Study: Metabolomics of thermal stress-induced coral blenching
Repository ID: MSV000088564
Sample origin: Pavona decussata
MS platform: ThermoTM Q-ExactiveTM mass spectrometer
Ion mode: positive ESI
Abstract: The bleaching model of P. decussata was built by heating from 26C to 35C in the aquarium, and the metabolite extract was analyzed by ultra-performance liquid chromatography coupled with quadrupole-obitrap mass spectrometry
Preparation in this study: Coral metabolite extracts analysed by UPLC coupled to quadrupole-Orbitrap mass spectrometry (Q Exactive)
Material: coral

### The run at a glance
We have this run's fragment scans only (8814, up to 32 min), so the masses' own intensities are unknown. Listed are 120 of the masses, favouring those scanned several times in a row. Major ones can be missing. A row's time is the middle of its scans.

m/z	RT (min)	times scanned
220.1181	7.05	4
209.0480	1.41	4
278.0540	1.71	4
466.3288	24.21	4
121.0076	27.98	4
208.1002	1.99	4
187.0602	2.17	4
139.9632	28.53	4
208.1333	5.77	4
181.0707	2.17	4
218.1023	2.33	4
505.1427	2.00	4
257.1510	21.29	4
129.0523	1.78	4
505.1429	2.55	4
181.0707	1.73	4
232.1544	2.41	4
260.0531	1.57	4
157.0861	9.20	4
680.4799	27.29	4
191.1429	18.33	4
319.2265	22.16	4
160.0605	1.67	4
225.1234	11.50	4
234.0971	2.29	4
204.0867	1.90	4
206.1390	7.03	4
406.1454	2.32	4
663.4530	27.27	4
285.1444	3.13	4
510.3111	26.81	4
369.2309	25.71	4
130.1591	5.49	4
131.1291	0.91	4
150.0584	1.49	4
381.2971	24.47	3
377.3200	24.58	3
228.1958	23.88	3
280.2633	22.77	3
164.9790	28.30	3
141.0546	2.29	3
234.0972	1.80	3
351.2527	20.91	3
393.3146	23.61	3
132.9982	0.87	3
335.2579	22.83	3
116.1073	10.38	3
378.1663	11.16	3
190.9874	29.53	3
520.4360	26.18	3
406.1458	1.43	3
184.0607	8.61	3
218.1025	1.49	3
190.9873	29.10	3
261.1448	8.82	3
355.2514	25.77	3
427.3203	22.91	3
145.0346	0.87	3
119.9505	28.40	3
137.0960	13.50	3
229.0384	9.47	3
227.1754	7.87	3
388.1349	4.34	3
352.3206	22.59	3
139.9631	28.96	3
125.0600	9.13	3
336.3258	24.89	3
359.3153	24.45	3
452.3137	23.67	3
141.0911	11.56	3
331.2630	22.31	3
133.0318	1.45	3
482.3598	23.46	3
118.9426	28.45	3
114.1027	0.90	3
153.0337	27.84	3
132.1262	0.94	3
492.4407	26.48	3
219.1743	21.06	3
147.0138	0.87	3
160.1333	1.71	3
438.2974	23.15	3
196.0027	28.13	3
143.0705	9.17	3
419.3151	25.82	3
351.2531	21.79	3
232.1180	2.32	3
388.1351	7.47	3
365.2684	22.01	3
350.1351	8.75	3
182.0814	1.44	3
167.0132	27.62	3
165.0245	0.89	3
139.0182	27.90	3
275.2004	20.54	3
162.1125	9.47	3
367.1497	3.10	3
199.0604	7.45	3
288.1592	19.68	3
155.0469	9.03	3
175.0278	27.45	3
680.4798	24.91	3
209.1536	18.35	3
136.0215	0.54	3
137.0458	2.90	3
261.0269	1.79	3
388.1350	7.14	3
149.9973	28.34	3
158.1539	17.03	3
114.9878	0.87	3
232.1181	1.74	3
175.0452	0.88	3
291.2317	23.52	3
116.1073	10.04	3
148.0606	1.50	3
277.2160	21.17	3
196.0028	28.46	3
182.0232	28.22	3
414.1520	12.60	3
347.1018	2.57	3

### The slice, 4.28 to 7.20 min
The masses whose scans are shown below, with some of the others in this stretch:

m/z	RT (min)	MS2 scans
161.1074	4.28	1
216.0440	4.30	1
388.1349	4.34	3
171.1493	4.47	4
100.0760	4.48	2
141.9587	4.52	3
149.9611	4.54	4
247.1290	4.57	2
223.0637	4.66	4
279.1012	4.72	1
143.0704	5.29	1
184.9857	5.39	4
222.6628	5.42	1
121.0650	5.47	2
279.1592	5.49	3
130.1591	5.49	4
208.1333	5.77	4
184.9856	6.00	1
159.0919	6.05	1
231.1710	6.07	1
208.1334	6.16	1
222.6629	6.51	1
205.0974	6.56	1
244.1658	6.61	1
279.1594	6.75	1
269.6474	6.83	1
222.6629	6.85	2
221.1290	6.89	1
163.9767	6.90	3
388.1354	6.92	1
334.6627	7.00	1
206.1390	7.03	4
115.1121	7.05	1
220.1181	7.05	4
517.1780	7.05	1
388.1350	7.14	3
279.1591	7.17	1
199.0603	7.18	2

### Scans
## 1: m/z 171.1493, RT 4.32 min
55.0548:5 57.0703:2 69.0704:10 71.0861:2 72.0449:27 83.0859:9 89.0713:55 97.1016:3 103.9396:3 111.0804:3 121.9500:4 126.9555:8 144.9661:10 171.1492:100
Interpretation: [M+H]+ of C9H18N2O; best candidate, uncertain: 3-Cyclohexyl-1,1-dimethylurea, CN(C)C(=O)NC1CCCCC1.
Ranked candidates for C9H18N2O [M+H]+: 0.60 3-Cyclohexyl-1,1-dimethylurea, CN(C)C(=O)NC1CCCCC1; 0.40 something else
Fragment ions: m/z 171.1492 C9H19N2O+ precursor; m/z 111.0804 C7H11O+ (C2H8N2 lost); m/z 97.1016 C7H13+ (C2H6N2O lost); m/z 89.0713 C3H9N2O+ (C6H10 lost); m/z 83.0859 C6H11+ (C3H8N2O lost); m/z 72.0449 C3H6NO+ (C6H13N lost); m/z 71.0861 C5H11+; m/z 69.0704 C5H9+; m/z 57.0703 C4H9+; m/z 55.0548 C4H7+

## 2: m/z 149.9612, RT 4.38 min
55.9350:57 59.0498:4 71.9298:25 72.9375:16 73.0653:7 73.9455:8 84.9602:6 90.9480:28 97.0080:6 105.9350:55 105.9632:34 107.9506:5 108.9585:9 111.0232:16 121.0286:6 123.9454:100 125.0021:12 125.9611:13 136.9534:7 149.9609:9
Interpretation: Likely inorganic or metal-containing ion.

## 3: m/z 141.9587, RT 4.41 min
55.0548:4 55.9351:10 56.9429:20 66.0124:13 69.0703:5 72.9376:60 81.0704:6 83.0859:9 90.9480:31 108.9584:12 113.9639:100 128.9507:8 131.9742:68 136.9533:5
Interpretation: Likely inorganic or metal-containing ion.

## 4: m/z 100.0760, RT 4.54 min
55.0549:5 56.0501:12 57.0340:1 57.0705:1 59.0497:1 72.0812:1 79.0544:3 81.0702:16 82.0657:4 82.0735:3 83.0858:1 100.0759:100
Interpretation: C5H10NO+; most likely C5H9NO as [M+H]+. No structure assigned.

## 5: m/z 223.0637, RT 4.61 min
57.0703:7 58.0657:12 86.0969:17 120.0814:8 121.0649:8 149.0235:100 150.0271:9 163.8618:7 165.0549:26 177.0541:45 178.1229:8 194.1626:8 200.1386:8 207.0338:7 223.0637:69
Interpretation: By mass alone: 121.0649 C8H9O+, 120.0814 C8H10N+, 58.0657 C3H8N+, 57.0703 C4H9+. No formula scored well. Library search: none.

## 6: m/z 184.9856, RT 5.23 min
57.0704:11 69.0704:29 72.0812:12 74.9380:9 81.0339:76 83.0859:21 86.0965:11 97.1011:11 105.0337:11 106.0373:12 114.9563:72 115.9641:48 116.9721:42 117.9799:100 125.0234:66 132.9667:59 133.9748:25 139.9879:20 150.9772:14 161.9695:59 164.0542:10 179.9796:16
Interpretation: No formula scored well. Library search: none.

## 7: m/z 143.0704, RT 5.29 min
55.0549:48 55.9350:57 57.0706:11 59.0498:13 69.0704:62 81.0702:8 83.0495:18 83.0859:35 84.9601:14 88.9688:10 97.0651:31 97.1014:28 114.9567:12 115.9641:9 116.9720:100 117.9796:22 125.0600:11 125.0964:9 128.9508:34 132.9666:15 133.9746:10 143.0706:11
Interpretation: C7H11O3+; most likely C7H10O3 as [M+H]+. No structure assigned. Much of the strong signal is not assigned to this ion.

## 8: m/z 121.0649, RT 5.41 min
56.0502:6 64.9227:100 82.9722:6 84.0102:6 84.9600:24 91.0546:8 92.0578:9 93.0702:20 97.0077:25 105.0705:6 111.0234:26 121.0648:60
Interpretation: Best ion formula, uncertain: C8H9O+. May be an in-source fragment. Much of the strong signal is not assigned to this ion.

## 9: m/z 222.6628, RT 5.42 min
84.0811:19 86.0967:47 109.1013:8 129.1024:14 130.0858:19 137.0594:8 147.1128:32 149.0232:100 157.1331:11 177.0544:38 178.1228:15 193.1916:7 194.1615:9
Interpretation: No formula scored well. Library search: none.

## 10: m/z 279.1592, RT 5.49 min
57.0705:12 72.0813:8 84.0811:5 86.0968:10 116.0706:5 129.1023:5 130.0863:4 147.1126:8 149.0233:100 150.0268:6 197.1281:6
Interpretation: Tentatively Dibutyl phthalate, CCCCOC(=O)c1ccccc1C(=O)OCCCC or a related isomer (C16H22O4, [M+H]+). Likely class: Benzene and substituted derivatives.
Fragment ions: m/z 149.0233 C8H5O3+; m/z 57.0705 C4H9+

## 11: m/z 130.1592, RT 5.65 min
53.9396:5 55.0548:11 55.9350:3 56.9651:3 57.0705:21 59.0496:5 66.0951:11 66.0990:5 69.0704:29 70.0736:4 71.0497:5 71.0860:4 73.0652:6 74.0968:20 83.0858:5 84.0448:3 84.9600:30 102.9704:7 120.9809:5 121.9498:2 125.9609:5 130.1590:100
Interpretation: Composition C8H20N+; not identified further.

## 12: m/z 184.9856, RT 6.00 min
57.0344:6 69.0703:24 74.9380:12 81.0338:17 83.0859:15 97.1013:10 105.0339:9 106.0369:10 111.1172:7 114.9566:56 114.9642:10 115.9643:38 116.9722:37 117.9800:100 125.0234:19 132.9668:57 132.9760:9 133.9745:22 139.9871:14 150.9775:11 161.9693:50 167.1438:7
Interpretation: Likely inorganic or metal-containing ion. This scan alone may not settle the call.

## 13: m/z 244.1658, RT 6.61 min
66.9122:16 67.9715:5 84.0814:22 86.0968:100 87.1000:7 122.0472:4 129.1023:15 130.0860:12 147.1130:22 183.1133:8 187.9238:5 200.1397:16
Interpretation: Best ion formula, uncertain: C11H22N3O3+.
Fragment ions: m/z 200.1397 C9H18N3O2+ (C2H4O lost); m/z 183.1133 C9H15N2O2+ (C2H7NO lost); m/z 147.1130 C6H15N2O2+ (C5H7NO lost); m/z 130.0860 C6H12NO2+; m/z 129.1023 C6H13N2O+; m/z 86.0968 C5H12N+; m/z 84.0814 C5H10N+

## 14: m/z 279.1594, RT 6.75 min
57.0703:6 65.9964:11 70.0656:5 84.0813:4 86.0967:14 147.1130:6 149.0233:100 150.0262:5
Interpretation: By mass alone: 147.1130 C6H15N2O2+, 86.0967 C5H12N+, 70.0656 C4H8N+, 57.0703 C4H9+. No formula scored well. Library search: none.

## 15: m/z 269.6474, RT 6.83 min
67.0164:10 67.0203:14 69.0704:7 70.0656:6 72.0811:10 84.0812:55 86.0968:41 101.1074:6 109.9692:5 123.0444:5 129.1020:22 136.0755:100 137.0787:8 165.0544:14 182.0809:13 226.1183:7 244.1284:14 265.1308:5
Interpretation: By mass alone: 69.0704 C5H9+. No formula scored well. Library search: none.

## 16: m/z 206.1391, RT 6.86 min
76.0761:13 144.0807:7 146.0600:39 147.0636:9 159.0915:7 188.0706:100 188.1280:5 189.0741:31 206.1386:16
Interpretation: Composition C9H20NO4+; not identified further. Much of the strong signal is not assigned to this ion.

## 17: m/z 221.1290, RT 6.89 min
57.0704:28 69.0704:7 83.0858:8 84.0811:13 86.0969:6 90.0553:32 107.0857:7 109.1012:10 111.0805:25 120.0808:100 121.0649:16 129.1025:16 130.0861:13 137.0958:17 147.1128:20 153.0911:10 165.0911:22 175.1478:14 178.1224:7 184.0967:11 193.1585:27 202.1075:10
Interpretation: By mass alone: 129.1025 C6H13N2O+, 121.0649 C8H9O+, 120.0808 C8H10N+, 111.0805 C7H11O+, 109.1012 C8H13+, 107.0857 C8H11+, 90.0553 C3H8NO2+, 86.0969 C5H12N+, 84.0811 C5H10N+, 83.0858 C6H11+, 69.0704 C5H9+, 57.0704 C4H9+. Commonly read as 120.0808 (phenylalanine immonium), though other structures fit. Formula candidates: C12H17N2O2+ 0.30. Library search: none.

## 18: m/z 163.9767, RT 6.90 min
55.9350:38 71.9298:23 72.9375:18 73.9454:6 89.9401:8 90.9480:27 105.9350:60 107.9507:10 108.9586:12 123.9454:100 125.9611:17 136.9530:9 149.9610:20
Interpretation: Likely inorganic or metal-containing ion.

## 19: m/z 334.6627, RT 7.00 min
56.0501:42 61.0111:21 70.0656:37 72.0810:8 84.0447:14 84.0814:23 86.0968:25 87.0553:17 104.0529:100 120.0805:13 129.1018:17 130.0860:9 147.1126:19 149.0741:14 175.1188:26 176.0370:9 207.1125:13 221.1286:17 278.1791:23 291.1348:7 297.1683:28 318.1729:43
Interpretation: By mass alone: 120.0805 C8H10N+, 87.0553 C3H7N2O+, 86.0968 C5H12N+, 84.0814 C5H10N+, 84.0447 C4H6NO+, 72.0810 C4H10N+, 70.0656 C4H8N+, 56.0501 C3H6N+. Commonly read as 86.0968 (leucine or isoleucine immonium), 84.0814 (lysine or pipecolate immonium), 70.0656 (proline immonium), though other structures fit. No formula scored well. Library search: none.

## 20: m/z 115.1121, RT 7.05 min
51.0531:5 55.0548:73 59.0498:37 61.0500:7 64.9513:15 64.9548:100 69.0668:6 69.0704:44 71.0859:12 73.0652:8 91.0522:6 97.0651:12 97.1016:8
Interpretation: Best ion formula, uncertain: C7H15O+.
Ranked candidates for C7H14O [M+H]+: 0.22 heptan-2-one, CCCCCC(C)=O; 0.09 Heptanal, CCCCCCC=O; 0.07 5-Methyl-2-hexanone, CC(=O)CCC(C)C; 0.62 something else
Fragment ions: m/z 97.1016 C7H13+ (H2O lost); m/z 73.0652 C4H9O+ (C3H6 lost); m/z 71.0859 C5H11+ (C2H4O lost); m/z 69.0704 C5H9+ (C2H6O lost); m/z 59.0498 C3H7O+ (C4H8 lost); m/z 55.0548 C4H7+ (C3H8O lost)

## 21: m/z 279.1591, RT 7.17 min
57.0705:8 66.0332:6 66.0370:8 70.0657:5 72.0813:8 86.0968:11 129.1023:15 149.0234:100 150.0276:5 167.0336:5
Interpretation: By mass alone: 129.1023 C6H13N2O+, 86.0968 C5H12N+, 72.0813 C4H10N+, 57.0705 C4H9+. No formula scored well. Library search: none.

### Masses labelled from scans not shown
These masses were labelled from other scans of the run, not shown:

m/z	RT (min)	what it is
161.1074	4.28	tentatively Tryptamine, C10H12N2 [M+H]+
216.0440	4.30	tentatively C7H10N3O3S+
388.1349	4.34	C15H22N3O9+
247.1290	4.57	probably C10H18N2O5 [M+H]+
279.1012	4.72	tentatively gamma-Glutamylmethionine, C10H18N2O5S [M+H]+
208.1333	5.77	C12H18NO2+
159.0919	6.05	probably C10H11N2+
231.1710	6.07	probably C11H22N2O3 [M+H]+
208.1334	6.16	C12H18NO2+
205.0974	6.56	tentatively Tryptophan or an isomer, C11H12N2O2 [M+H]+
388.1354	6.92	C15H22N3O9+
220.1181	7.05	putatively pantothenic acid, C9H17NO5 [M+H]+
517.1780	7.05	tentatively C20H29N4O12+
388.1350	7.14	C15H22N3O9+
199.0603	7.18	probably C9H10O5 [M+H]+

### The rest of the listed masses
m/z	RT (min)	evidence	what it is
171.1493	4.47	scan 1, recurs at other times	tentatively 3-Cyclohexyl-1,1-dimethylurea, C9H18N2O [M+H]+ (perhaps background, or a peak's tail)
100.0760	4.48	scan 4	probably C5H9NO [M+H]+
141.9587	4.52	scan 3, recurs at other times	probably an inorganic or metal-containing ion (perhaps background, or a peak's tail)
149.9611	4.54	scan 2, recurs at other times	probably an inorganic or metal-containing ion (perhaps background, or a peak's tail)
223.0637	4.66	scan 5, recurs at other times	unknown (perhaps background, or a peak's tail)
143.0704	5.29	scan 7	probably C7H10O3 [M+H]+ (the spectrum may be mixed)
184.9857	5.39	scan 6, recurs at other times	unknown (perhaps background, or a peak's tail)
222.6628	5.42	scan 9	unknown
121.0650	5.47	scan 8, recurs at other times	tentatively C8H9O+ (the spectrum may be mixed) (perhaps background, or a peak's tail)
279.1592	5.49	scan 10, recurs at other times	tentatively Dibutyl phthalate or an isomer, C16H22O4 [M+H]+, usually a lab contaminant (perhaps background, or a peak's tail)
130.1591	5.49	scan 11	probably C8H20N+
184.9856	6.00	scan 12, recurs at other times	probably an inorganic or metal-containing ion (perhaps background, or a peak's tail)
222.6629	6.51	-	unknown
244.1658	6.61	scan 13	tentatively C11H22N3O3+
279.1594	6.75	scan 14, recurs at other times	unknown (perhaps background, or a peak's tail)
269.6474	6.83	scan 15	unknown
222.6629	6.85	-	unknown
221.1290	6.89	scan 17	unknown
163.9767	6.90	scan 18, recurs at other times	probably an inorganic or metal-containing ion (perhaps background, or a peak's tail)
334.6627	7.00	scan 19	unknown
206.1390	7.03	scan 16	probably C9H20NO4+ (the spectrum may be mixed)
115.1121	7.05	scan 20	tentatively C7H15O+
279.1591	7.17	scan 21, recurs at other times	unknown (perhaps background, or a peak's tail)